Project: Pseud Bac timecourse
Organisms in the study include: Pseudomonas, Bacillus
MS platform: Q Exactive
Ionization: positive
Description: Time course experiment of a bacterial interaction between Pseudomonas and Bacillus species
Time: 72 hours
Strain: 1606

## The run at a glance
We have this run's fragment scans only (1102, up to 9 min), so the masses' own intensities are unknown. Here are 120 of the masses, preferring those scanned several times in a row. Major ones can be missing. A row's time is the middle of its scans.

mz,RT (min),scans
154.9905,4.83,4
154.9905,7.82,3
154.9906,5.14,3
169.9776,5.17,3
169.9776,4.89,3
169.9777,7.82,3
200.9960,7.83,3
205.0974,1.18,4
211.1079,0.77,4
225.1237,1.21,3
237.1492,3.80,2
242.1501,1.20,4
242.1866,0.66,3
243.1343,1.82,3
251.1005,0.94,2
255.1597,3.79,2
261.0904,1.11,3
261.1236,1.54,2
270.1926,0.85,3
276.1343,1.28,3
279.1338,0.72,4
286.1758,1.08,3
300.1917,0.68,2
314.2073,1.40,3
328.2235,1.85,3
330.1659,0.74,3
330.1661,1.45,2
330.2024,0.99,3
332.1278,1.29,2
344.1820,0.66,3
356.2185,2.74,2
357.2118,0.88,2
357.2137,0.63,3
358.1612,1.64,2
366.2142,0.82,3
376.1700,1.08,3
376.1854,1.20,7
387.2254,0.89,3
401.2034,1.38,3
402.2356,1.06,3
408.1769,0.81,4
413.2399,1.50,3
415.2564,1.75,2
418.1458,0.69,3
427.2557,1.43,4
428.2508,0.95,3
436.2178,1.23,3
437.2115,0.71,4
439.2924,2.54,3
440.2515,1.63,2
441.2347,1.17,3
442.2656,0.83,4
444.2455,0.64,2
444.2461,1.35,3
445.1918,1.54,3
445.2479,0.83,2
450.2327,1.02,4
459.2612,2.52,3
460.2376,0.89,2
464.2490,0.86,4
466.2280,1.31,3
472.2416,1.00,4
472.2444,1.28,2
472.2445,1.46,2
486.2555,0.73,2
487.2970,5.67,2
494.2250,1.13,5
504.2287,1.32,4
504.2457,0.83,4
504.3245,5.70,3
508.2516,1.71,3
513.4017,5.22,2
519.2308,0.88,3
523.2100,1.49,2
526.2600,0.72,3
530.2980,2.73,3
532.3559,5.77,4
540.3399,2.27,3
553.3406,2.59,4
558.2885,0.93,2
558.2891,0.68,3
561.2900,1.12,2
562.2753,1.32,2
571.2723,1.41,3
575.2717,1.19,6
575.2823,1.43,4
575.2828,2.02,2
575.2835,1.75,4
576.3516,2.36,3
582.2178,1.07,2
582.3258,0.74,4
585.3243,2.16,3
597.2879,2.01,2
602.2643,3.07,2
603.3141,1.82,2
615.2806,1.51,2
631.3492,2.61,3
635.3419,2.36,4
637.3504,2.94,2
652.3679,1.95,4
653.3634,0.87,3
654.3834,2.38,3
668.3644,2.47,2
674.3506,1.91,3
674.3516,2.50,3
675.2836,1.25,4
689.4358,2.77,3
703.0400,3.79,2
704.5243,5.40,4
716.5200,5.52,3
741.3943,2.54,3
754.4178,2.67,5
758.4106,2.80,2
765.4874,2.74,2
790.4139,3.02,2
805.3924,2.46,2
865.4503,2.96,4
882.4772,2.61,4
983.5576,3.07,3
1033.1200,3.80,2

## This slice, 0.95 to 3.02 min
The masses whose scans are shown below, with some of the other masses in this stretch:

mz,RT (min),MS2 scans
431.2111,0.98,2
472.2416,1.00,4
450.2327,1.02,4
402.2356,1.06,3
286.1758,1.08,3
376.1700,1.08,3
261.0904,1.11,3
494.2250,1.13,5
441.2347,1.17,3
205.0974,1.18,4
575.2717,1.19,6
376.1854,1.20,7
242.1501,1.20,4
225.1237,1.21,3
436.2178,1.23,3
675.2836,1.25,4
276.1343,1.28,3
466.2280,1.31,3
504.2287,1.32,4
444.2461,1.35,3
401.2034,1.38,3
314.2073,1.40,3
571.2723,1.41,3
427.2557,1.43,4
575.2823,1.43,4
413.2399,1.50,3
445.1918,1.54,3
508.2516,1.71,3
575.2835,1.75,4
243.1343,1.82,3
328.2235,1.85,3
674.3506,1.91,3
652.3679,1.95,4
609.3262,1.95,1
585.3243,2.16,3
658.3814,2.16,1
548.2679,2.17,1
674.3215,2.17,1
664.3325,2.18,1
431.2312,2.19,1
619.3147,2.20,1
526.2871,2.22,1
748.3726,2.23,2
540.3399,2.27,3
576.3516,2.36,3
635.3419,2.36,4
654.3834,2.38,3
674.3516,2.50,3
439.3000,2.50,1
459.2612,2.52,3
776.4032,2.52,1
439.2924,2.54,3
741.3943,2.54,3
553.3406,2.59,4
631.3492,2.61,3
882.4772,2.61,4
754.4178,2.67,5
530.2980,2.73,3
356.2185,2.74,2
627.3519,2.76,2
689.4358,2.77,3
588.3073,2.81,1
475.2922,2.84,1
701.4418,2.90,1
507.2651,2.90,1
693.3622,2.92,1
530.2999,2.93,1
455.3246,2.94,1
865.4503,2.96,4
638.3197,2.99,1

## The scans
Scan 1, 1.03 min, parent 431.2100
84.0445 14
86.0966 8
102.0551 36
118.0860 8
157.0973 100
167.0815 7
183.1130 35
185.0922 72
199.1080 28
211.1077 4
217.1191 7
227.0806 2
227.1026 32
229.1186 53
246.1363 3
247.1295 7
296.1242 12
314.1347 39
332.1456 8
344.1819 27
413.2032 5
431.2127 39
Fragments with one fitting formula: 157.0973 C7H13N2O2+, 118.0860 C5H12NO2+, 102.0551 C4H8NO2+, 86.0966 C5H12N+, 84.0445 C4H6NO+. Formula: undetermined. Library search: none.

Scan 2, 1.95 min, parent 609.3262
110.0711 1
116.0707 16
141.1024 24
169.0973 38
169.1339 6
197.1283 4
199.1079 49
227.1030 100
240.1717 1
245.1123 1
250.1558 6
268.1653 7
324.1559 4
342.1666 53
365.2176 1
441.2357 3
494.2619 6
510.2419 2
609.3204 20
Best ion formula, uncertain: C28H45N6O9+.
Annotated peaks: 116.0707: C5H10NO2+ | 141.1024: C7H13N2O+ | 169.0973: C8H13N2O2+ | 169.1339: C9H17N2O+ | 197.1283: C10H17N2O2+ | 199.1079: C9H15N2O3+ | 250.1558: C13H20N3O2+ | 268.1653: C13H22N3O3+ | 324.1559: C15H22N3O5+ | 342.1666: C15H24N3O6+ | 494.2619: C23H36N5O7+ (loss of C5H9NO2) | 609.3204: C28H45N6O9+ (precursor)

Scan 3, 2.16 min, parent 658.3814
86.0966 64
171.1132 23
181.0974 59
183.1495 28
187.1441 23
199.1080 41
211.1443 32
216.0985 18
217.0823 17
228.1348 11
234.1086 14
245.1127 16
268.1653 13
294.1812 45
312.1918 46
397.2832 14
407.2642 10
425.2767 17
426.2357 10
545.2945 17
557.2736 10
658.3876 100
Fragments with one fitting formula: 86.0966 C5H12N+. Formula: undetermined. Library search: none.

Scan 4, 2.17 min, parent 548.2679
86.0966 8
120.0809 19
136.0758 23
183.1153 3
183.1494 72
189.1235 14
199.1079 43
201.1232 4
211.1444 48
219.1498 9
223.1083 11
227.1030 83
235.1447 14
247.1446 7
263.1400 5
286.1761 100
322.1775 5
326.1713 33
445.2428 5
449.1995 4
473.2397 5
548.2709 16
C26H38N5O8+; most likely C26H37N5O8 as [M+H]+. No structure assigned.
Annotated peaks: 86.0966: C5H12N+ | 120.0809: C8H10N+ | 136.0758: C8H10NO+ | 183.1494: C10H19N2O+ | 189.1235: C8H17N2O3+ | 199.1079: C9H15N2O3+ | 211.1444: C11H19N2O2+ | 219.1498: C13H19N2O+ | 223.1083: C11H15N2O3+ | 227.1030: C10H15N2O4+ | 235.1447: C13H19N2O2+ | 247.1446: C14H19N2O2+ | 263.1400: C14H19N2O3+ | 286.1761: C13H24N3O4+ | 326.1713: C15H24N3O5+ | 473.2397: C24H33N4O6+ (loss of C2H5NO2) | 548.2709: C26H38N5O8+ (precursor)

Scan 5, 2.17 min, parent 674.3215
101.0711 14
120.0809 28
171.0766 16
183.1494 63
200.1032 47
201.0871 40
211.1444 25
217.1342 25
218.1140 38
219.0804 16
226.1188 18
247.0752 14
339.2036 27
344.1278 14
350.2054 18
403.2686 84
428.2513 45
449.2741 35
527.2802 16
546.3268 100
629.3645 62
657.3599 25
Best ion formula, uncertain: C28H48N7O10S+. This ion alone may not settle the call.
Annotated peaks: 101.0711: C4H9N2O+ | 120.0809: C8H10N+ | 171.0766: C7H11N2O3+ | 183.1494: C10H19N2O+ | 200.1032: C8H14N3O3+ | 201.0871: C8H13N2O4+ | 211.1444: C11H19N2O2+ | 217.1342: C13H17N2O+ | 226.1188: C10H16N3O3+ | 339.2036: C16H27N4O4+

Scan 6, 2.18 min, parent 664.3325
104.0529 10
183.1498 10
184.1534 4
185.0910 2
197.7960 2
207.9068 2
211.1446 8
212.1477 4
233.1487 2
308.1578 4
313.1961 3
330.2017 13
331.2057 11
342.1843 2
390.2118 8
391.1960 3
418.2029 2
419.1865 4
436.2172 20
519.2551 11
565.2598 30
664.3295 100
C28H47N7NaO10+; most likely C28H47N7O10 as [M+Na]+. No structure assigned. This scan alone may not settle the call.
Annotated peaks: 183.1498: C10H19N2O+ | 211.1446: C11H19N2O2+ | 664.3295: C28H47N7NaO10+ (precursor)

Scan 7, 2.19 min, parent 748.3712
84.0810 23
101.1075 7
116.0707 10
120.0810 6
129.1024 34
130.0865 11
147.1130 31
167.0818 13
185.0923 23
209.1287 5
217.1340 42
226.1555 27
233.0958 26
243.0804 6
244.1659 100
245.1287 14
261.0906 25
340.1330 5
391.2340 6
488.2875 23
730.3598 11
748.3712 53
Likely CSCCC(NC(=O)C(N)CCC(=O)O)C(=O)N1CCCC1C(=O)NC(Cc1ccccc1)C(=O)N1CCCC1C(=O)NC(CCCCN)C(=O)O or a close isomer (C35H53N7O9S, [M+H]+). Likely class: Polypeptides.
Annotated peaks: 84.0810: C5H10N+ | 101.1075: C5H13N2+ | 116.0707: C5H10NO2+ | 120.0810: C8H10N+ | 129.1024: C6H13N2O+ | 130.0865: C6H12NO2+ | 147.1130: C6H15N2O2+ | 167.0818: C8H11N2O2+ | 185.0923: C8H13N2O3+ | 209.1287: C11H17N2O2+ | 217.1340: C13H17N2O+ | 226.1555: C11H20N3O2+ | 244.1659: C11H22N3O3+ | 245.1287: C14H17N2O2+ | 730.3598: C35H52N7O8S+ (loss of H2O) | 748.3712: C35H54N7O9S+ (precursor)

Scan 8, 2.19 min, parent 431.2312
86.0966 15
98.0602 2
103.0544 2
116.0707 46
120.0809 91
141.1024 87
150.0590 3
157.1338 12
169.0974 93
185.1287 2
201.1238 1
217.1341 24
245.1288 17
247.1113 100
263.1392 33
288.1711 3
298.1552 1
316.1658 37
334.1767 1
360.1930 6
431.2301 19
C22H31N4O5+; most likely C22H30N4O5 as [M+H]+. No structure assigned. Likely class: Polypeptides.
Annotated peaks: 86.0966: C5H12N+ | 116.0707: C5H10NO2+ | 120.0809: C8H10N+ | 141.1024: C7H13N2O+ | 157.1338: C8H17N2O+ | 169.0974: C8H13N2O2+ | 217.1341: C13H17N2O+ | 245.1288: C14H17N2O2+ (loss of C8H14N2O3) | 263.1392: C14H19N2O3+ (loss of C8H12N2O2) | 316.1658: C17H22N3O3+ (loss of C5H9NO2) | 360.1930: C19H26N3O4+ (loss of C3H5NO) | 431.2301: C22H31N4O5+ (precursor)
Chance of each structure for C22H30N4O5 [M+H]+: CC(N)C(=O)N1CCCC1C(=O)NC(Cc1ccccc1)C(=O)N1CCCC1C(=O)O (in silico), p=22% | other, p=78%

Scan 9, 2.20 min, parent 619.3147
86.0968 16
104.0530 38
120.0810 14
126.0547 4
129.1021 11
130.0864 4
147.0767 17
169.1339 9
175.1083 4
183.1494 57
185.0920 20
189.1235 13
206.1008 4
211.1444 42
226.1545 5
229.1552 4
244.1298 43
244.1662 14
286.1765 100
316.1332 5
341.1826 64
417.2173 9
C26H47N6O9S+; most likely C26H46N6O9S as [M+H]+. No structure assigned. Likely class: Polypeptides.
Annotated peaks: 86.0968: C5H12N+ | 104.0530: C4H10NS+ | 120.0810: C8H10N+ | 126.0547: C6H8NO2+ | 129.1021: C6H13N2O+ | 130.0864: C6H12NO2+ | 147.0767: C5H11N2O3+ | 169.1339: C9H17N2O+ | 183.1494: C10H19N2O+ | 185.0920: C8H13N2O3+ | 189.1235: C8H17N2O3+ | 206.1008: C12H16NS+ | 211.1444: C11H19N2O2+ | 226.1545: C11H20N3O2+ | 229.1552: C11H21N2O3+ | 244.1298: C10H18N3O4+ | 244.1662: C11H22N3O3+ | 286.1765: C13H24N3O4+

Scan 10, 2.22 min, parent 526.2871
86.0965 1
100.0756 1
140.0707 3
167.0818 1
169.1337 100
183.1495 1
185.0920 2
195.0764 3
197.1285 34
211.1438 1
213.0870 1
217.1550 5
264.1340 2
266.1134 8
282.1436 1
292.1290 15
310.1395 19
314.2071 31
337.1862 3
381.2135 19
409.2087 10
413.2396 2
C24H40N5O8+; most likely C24H39N5O8 as [M+H]+. No structure assigned.
Annotated peaks: 169.1337: C9H17N2O+ | 197.1285: C10H17N2O2+ | 217.1550: C10H21N2O3+ | 266.1134: C12H16N3O4+ | 292.1290: C14H18N3O4+ | 310.1395: C14H20N3O5+ | 314.2071: C15H28N3O4+ | 381.2135: C18H29N4O5+ (loss of C6H11NO3) | 409.2087: C19H29N4O6+ (loss of C5H11NO2)
Chance of each structure for C24H39N5O8 [M+H]+: CC(C)C(NC(=O)C(NC(=O)C1CCCN1C(=O)C(NC(=O)C1CCC(=O)N1)C(C)O)C(C)C)C(=O)O (in silico), p=15% | other, p=85%

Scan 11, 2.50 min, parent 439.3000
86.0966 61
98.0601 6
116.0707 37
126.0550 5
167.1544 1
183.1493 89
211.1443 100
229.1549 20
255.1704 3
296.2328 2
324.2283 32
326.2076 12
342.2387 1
Fragments with one fitting formula: 126.0550 C6H8NO2+, 116.0707 C5H10NO2+, 98.0601 C5H8NO+, 86.0966 C5H12N+. Ranked ion formulas (unconfirmed): C24H43N2O3S+ 0.39. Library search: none.

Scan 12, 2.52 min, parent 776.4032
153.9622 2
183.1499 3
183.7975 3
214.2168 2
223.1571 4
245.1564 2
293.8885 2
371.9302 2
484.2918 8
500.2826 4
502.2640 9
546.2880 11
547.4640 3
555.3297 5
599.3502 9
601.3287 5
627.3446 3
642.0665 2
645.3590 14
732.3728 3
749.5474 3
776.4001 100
C35H59N7NaO9S+; most likely C35H59N7O9S as [M+Na]+. No structure assigned.
Annotated peaks: 183.1499: C10H19N2O+ | 214.2168: C13H28NO+ | 245.1564: C13H25O2S+ | 776.4001: C35H59N7NaO9S+ (precursor)

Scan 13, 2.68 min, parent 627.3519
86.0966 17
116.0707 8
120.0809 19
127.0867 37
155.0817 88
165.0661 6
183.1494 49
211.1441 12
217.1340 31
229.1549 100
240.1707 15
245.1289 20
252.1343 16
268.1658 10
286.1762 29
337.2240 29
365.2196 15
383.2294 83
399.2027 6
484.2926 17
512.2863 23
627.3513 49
C32H47N6O7+; most likely C32H46N6O7 as [M+H]+. No structure assigned. Likely class: Polypeptides.
Annotated peaks: 86.0966: C5H12N+ | 116.0707: C5H10NO2+ | 120.0809: C8H10N+ | 127.0867: C6H11N2O+ | 155.0817: C7H11N2O2+ | 165.0661: C8H9N2O2+ | 183.1494: C10H19N2O+ | 211.1441: C11H19N2O2+ | 217.1340: C13H17N2O+ | 229.1549: C11H21N2O3+ | 240.1707: C12H22N3O2+ | 245.1289: C14H17N2O2+ | 252.1343: C12H18N3O3+ | 268.1658: C13H22N3O3+ | 286.1762: C13H24N3O4+ | 365.2196: C18H29N4O4+ | 383.2294: C18H31N4O5+ | 399.2027: C21H27N4O4+ | 484.2926: C26H38N5O4+ (loss of C6H9NO3) | 512.2863: C27H38N5O5+ (loss of C5H9NO2) | 627.3513: C32H47N6O7+ (precursor)
Chance of each structure for C32H46N6O7 [M+H]+: Isoleucine, L-prolyl-phenylalanyl-prolylglycyl-prolyl-, CCC(C)C(NC(=O)C1CCCN1C(=O)CNC(=O)C1CCCN1C(=O)C(Cc1ccccc1)NC(=O)C1CCCN1)C(=O)O, p=14% | CC(C)CC(NC(=O)C1CCCN1C(=O)CNC(=O)C1CCCN1C(=O)C(N)Cc1ccccc1)C(=O)N1CCCC1C(=O)O (in silico), p=5% | CCC(C)C(NC(=O)C1CCCN1C(=O)CNC(=O)C1CCCN1C(=O)C(N)Cc1ccccc1)C(=O)N1CCCC1C(=O)O (in silico), p=3% | other, p=78%

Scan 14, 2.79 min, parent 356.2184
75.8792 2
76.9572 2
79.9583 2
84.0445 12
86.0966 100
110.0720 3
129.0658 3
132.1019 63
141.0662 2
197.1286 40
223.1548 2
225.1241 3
Ion formula C17H30N3O5+; adduct and structure open.
Annotated peaks: 84.0445: C4H6NO+ | 86.0966: C5H12N+ | 132.1019: C6H14NO2+ | 197.1286: C10H17N2O2+ (loss of C7H13NO3)

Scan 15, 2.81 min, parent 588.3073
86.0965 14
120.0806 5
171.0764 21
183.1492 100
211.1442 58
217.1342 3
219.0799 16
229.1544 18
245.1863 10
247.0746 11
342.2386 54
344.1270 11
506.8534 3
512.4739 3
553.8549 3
C26H46N5O8S+; most likely C26H45N5O8S as [M+H]+. No structure assigned.
Annotated peaks: 86.0965: C5H12N+ | 120.0806: C8H10N+ | 171.0764: C7H11N2O3+ | 183.1492: C10H19N2O+ | 211.1442: C11H19N2O2+ | 229.1544: C11H21N2O3+ | 245.1863: C12H25N2O3+ | 342.2386: C17H32N3O4+ | 344.1270: C14H22N3O5S+

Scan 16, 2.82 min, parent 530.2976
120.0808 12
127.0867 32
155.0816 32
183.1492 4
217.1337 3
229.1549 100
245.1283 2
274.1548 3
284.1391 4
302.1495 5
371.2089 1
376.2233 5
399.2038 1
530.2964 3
C27H40N5O6+; most likely C27H39N5O6 as [M+H]+. No structure assigned. Likely class: Polypeptides.
Annotated peaks: 120.0808: C8H10N+ | 127.0867: C6H11N2O+ | 155.0816: C7H11N2O2+ | 183.1492: C10H19N2O+ | 229.1549: C11H21N2O3+ | 284.1391: C16H18N3O2+ | 302.1495: C16H20N3O3+ | 376.2233: C20H30N3O4+ (loss of C7H10N2O2) | 530.2964: C27H40N5O6+ (precursor)
Chance of each structure for C27H39N5O6 [M+H]+: CCC(C)C(NC(=O)C1CCCN1C(=O)C(Cc1ccccc1)NC(=O)C1CCCN1C(=O)CN)C(=O)O, p=49% | CC(C)CC(NC(=O)C1CCCN1C(=O)C(Cc1ccccc1)NC(=O)C1CCCN1C(=O)CN)C(=O)O, p=21% | other, p=30%

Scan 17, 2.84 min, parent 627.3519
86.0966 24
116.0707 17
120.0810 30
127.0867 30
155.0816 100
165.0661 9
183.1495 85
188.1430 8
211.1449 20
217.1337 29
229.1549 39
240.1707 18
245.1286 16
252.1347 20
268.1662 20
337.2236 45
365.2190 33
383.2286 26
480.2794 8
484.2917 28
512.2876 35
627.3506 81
C32H47N6O7+; most likely C32H46N6O7 as [M+H]+. No structure assigned. Likely class: Polypeptides.
Annotated peaks: 86.0966: C5H12N+ | 116.0707: C5H10NO2+ | 120.0810: C8H10N+ | 127.0867: C6H11N2O+ | 155.0816: C7H11N2O2+ | 165.0661: C8H9N2O2+ | 183.1495: C10H19N2O+ | 188.1430: C13H18N+ | 211.1449: C11H19N2O2+ | 217.1337: C13H17N2O+ | 229.1549: C11H21N2O3+ | 240.1707: C12H22N3O2+ | 245.1286: C14H17N2O2+ | 252.1347: C12H18N3O3+ | 268.1662: C13H22N3O3+ | 365.2190: C18H29N4O4+ | 383.2286: C18H31N4O5+ | 484.2917: C26H38N5O4+ (loss of C6H9NO3) | 512.2876: C27H38N5O5+ (loss of C5H9NO2) | 627.3506: C32H47N6O7+ (precursor)
Chance of each structure for C32H46N6O7 [M+H]+: Isoleucine, L-prolyl-phenylalanyl-prolylglycyl-prolyl-, CCC(C)C(NC(=O)C1CCCN1C(=O)CNC(=O)C1CCCN1C(=O)C(Cc1ccccc1)NC(=O)C1CCCN1)C(=O)O, p=14% | CC(C)CC(NC(=O)C1CCCN1C(=O)CNC(=O)C1CCCN1C(=O)C(N)Cc1ccccc1)C(=O)N1CCCC1C(=O)O (in silico), p=5% | CCC(C)C(NC(=O)C1CCCN1C(=O)CNC(=O)C1CCCN1C(=O)C(N)Cc1ccccc1)C(=O)N1CCCC1C(=O)O (in silico), p=3% | other, p=78%

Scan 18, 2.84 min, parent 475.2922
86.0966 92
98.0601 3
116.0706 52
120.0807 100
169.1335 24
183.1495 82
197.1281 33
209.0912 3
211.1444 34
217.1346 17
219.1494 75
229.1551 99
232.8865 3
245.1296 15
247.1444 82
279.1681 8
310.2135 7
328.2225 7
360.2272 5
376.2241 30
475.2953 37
C25H39N4O5+; most likely C25H38N4O5 as [M+H]+. No structure assigned. Likely class: Polypeptides.
Annotated peaks: 86.0966: C5H12N+ | 116.0706: C5H10NO2+ | 120.0807: C8H10N+ | 169.1335: C9H17N2O+ | 183.1495: C10H19N2O+ | 197.1281: C10H17N2O2+ | 211.1444: C11H19N2O2+ | 217.1346: C13H17N2O+ | 219.1494: C13H19N2O+ | 229.1551: C11H21N2O3+ | 245.1296: C14H17N2O2+ | 247.1444: C14H19N2O2+ | 310.2135: C16H28N3O3+ (loss of C9H11NO2) | 328.2225: C16H30N3O4+ (loss of C9H9NO) | 360.2272: C20H30N3O3+ (loss of C5H9NO2) | 376.2241: C20H30N3O4+ (loss of C5H9NO) | 475.2953: C25H39N4O5+ (precursor)

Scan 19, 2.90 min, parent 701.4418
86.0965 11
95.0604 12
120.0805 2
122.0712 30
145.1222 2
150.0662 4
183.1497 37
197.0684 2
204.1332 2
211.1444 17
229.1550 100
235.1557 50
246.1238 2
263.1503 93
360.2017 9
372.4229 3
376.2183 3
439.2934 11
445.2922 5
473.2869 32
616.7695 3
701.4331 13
Fragments with one fitting formula: 122.0712 C6H8N3+, 95.0604 C5H7N2+, 86.0965 C5H12N+. Formula: undetermined. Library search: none.

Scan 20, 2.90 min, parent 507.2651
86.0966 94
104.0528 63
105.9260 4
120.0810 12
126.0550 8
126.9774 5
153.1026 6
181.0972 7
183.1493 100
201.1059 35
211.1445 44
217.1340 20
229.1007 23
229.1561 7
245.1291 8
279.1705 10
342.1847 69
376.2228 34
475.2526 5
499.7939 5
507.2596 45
C25H39N4O5S+; most likely C25H38N4O5S as [M+H]+. No structure assigned.
Annotated peaks: 86.0966: C5H12N+ | 104.0528: C4H10NS+ | 120.0810: C8H10N+ | 126.0550: C6H8NO2+ | 153.1026: C8H13N2O+ | 181.0972: C9H13N2O2+ | 183.1493: C10H19N2O+ | 201.1059: C9H17N2OS+ | 211.1445: C11H19N2O2+ | 217.1340: C13H17N2O+ | 245.1291: C14H17N2O2+ | 279.1705: C15H23N2O3+ | 376.2228: C20H30N3O4+ (loss of C5H9NOS) | 507.2596: C25H39N4O5S+ (precursor)
Chance of each structure for C25H38N4O5S [M+H]+: CSCCC(N)C(=O)N1CCCC1C(=O)NC(CC(C)C)C(=O)NC(Cc1ccccc1)C(=O)O (in silico), p=8% | CCC(C)C(NC(=O)C1CCCN1C(=O)C(N)CCSC)C(=O)NC(Cc1ccccc1)C(=O)O (in silico), p=5% | other, p=87%

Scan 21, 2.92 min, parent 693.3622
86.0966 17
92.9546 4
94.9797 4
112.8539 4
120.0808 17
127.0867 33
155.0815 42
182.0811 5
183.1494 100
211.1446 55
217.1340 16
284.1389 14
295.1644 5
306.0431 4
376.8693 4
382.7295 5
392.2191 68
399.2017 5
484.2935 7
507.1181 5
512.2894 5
C36H49N6O8+; most likely C36H48N6O8 as [M+H]+. No structure assigned. Likely class: Polypeptides.
Annotated peaks: 86.0966: C5H12N+ | 120.0808: C8H10N+ | 127.0867: C6H11N2O+ | 155.0815: C7H11N2O2+ | 182.0811: C9H12NO3+ | 183.1494: C10H19N2O+ | 211.1446: C11H19N2O2+ | 217.1340: C13H17N2O+ | 284.1389: C16H18N3O2+ | 295.1644: C15H23N2O4+ | 392.2191: C20H30N3O5+

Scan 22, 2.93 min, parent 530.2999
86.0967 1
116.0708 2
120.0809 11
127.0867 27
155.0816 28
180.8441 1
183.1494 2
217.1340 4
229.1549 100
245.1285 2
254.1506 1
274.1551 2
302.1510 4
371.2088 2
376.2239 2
C27H40N5O6+; most likely C27H39N5O6 as [M+H]+. No structure assigned. Likely class: Polypeptides.
Annotated peaks: 120.0809: C8H10N+ | 127.0867: C6H11N2O+ | 155.0816: C7H11N2O2+ | 229.1549: C11H21N2O3+ | 302.1510: C16H20N3O3+
Chance of each structure for C27H39N5O6 [M+H]+: CCC(C)C(NC(=O)C1CCCN1C(=O)C(Cc1ccccc1)NC(=O)C1CCCN1C(=O)CN)C(=O)O, p=49% | CC(C)CC(NC(=O)C1CCCN1C(=O)C(Cc1ccccc1)NC(=O)C1CCCN1C(=O)CN)C(=O)O, p=21% | other, p=30%

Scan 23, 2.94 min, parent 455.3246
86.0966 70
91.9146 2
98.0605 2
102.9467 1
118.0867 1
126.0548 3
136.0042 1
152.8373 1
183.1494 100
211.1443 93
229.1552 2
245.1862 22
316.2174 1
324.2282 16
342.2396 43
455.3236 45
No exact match. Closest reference: diprotin A, CCC(C)C(N)C(=O)N1CCCC1C(=O)NC(C(=O)O)C(C)CC ([M+H]+ 342.2387), shifted by +113.0841 (+C6H11NO). That gives C23H42N4O5 ([M+H]+). Reads as a leucine or isoleucine residue added. The link is tentative.
Annotated peaks: 86.0966: C5H12N+ | 98.0605: C5H8NO+ | 126.0548: C6H8NO2+ | 183.1494: C10H19N2O+ | 211.1443: C11H19N2O2+ | 229.1552: C11H21N2O3+ | 245.1862: C12H25N2O3+ | 324.2282: C17H30N3O3+ (loss of C6H13NO2) | 342.2396: C17H32N3O4+ (loss of C6H11NO) | 455.3236: C23H43N4O5+ (precursor)

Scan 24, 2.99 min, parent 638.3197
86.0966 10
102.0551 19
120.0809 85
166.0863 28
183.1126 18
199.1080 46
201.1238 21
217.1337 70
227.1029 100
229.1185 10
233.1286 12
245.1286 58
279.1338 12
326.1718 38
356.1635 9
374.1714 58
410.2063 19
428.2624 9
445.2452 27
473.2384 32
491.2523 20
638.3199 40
C33H44N5O8+; most likely C33H43N5O8 as [M+H]+. No structure assigned.
Annotated peaks: 86.0966: C5H12N+ | 102.0551: C4H8NO2+ | 120.0809: C8H10N+ | 166.0863: C9H12NO2+ | 183.1126: C9H15N2O2+ | 199.1080: C9H15N2O3+ | 201.1238: C9H17N2O3+ | 217.1337: C13H17N2O+ | 227.1029: C10H15N2O4+ | 229.1185: C10H17N2O4+ | 233.1286: C13H17N2O2+ | 245.1286: C14H17N2O2+ | 279.1338: C14H19N2O4+ | 326.1718: C15H24N3O5+ | 374.1714: C19H24N3O5+ | 410.2063: C23H28N3O4+ | 445.2452: C23H33N4O5+ (loss of C10H11NO3) | 473.2384: C24H33N4O6+ (loss of C9H11NO2) | 638.3199: C33H44N5O8+ (precursor)
Chance of each structure for C33H43N5O8 [M+H]+: CC(C)C(NC(=O)C(CCC(=O)O)NC(=O)C1CCCN1C(=O)C(N)Cc1ccccc1)C(=O)NC(Cc1ccccc1)C(=O)O (in silico), p=22% | other, p=78%

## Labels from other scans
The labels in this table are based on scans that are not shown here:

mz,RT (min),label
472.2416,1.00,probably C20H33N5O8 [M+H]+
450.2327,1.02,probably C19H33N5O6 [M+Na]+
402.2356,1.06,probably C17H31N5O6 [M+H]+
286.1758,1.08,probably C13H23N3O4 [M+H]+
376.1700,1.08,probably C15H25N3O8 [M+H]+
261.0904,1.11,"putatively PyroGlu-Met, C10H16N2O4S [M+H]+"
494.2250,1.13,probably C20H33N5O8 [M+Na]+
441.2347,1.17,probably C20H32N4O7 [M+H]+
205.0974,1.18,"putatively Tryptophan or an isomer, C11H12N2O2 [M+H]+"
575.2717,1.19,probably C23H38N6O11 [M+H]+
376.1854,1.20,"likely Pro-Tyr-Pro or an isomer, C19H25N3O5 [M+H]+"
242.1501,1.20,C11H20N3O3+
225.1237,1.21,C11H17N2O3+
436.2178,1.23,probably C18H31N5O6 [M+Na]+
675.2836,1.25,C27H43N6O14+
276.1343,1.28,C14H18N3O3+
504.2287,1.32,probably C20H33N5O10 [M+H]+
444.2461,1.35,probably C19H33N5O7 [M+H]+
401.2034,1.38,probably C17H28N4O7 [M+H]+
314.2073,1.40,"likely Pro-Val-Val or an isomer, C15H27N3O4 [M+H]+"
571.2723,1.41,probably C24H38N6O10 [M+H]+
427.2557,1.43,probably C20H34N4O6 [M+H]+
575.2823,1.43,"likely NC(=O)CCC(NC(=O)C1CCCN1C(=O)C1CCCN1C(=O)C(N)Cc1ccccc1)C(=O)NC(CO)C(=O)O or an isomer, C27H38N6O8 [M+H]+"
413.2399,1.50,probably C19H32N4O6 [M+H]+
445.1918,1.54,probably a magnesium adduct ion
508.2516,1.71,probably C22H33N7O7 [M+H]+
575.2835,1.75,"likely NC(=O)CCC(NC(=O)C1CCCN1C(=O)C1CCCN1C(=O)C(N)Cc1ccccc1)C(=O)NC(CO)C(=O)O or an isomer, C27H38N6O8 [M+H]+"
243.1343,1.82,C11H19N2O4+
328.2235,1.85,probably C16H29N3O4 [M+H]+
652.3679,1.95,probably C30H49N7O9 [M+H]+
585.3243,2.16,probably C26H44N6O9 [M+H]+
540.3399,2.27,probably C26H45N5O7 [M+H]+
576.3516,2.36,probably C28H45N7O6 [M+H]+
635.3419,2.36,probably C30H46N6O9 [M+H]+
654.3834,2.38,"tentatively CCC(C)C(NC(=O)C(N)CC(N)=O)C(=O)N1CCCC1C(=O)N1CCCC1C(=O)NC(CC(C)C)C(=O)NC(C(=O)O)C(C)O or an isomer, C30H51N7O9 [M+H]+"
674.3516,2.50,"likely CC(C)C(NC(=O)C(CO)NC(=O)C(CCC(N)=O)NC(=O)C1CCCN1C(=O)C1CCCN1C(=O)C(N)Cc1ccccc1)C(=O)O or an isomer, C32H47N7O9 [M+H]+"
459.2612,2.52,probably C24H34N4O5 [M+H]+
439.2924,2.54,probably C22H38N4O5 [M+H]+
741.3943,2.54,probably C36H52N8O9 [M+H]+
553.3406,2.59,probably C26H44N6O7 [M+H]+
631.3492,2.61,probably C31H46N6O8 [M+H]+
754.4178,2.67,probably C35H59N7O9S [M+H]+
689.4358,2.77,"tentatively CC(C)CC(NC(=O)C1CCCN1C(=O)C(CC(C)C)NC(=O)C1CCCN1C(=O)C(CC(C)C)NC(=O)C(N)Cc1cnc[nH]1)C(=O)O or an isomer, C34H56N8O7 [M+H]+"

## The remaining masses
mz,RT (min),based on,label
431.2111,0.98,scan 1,unlabelled
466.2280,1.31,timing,probably [M+Na]+ of the molecule that gives 444.2461 (C19H33N5O7)
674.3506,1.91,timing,probably [M+Na]+ of the molecule that gives 652.3679 (C30H49N7O9)
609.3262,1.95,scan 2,tentatively C28H45N6O9+
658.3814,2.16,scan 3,unlabelled
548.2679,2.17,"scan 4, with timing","probably C26H37N5O8 [M+H]+, though it may just be [M+Na]+ of the molecule that gives 526.2871 (C24H39N5O8)"
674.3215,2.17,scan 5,tentatively C28H48N7O10S+
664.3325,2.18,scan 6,probably C28H47N7O10 [M+Na]+
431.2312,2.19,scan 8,probably C22H30N4O5 [M+H]+
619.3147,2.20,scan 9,probably C26H46N6O9S [M+H]+
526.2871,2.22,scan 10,probably C24H39N5O8 [M+H]+
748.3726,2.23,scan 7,"likely CSCCC(NC(=O)C(N)CCC(=O)O)C(=O)N1CCCC1C(=O)NC(Cc1ccccc1)C(=O)N1CCCC1C(=O)NC(CCCCN)C(=O)O or an isomer, C35H53N7O9S [M+H]+"
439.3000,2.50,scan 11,unlabelled
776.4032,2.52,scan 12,probably C35H59N7O9S [M+Na]+
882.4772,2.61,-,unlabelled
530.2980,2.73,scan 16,probably C27H39N5O6 [M+H]+
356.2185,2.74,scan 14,C17H30N3O5+
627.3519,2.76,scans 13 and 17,probably C32H46N6O7 [M+H]+
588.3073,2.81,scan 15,probably C26H45N5O8S [M+H]+
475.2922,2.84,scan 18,probably C25H38N4O5 [M+H]+
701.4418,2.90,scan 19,unlabelled
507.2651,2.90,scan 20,probably C25H38N4O5S [M+H]+
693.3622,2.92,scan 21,probably C36H48N6O8 [M+H]+
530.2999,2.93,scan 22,probably C27H39N5O6 [M+H]+
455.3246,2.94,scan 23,probably C23H42N4O5 [M+H]+
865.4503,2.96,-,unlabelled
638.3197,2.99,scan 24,probably C33H43N5O8 [M+H]+

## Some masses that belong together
- At 1.35 min, 2 masses probably come from one molecule, C19H33N5O7: 444.2461 [M+H]+ and 466.2280 [M+Na]+.
- At 1.95 min, 2 masses probably come from one molecule, C30H49N7O9: 652.3679 [M+H]+ and 674.3506 [M+Na]+.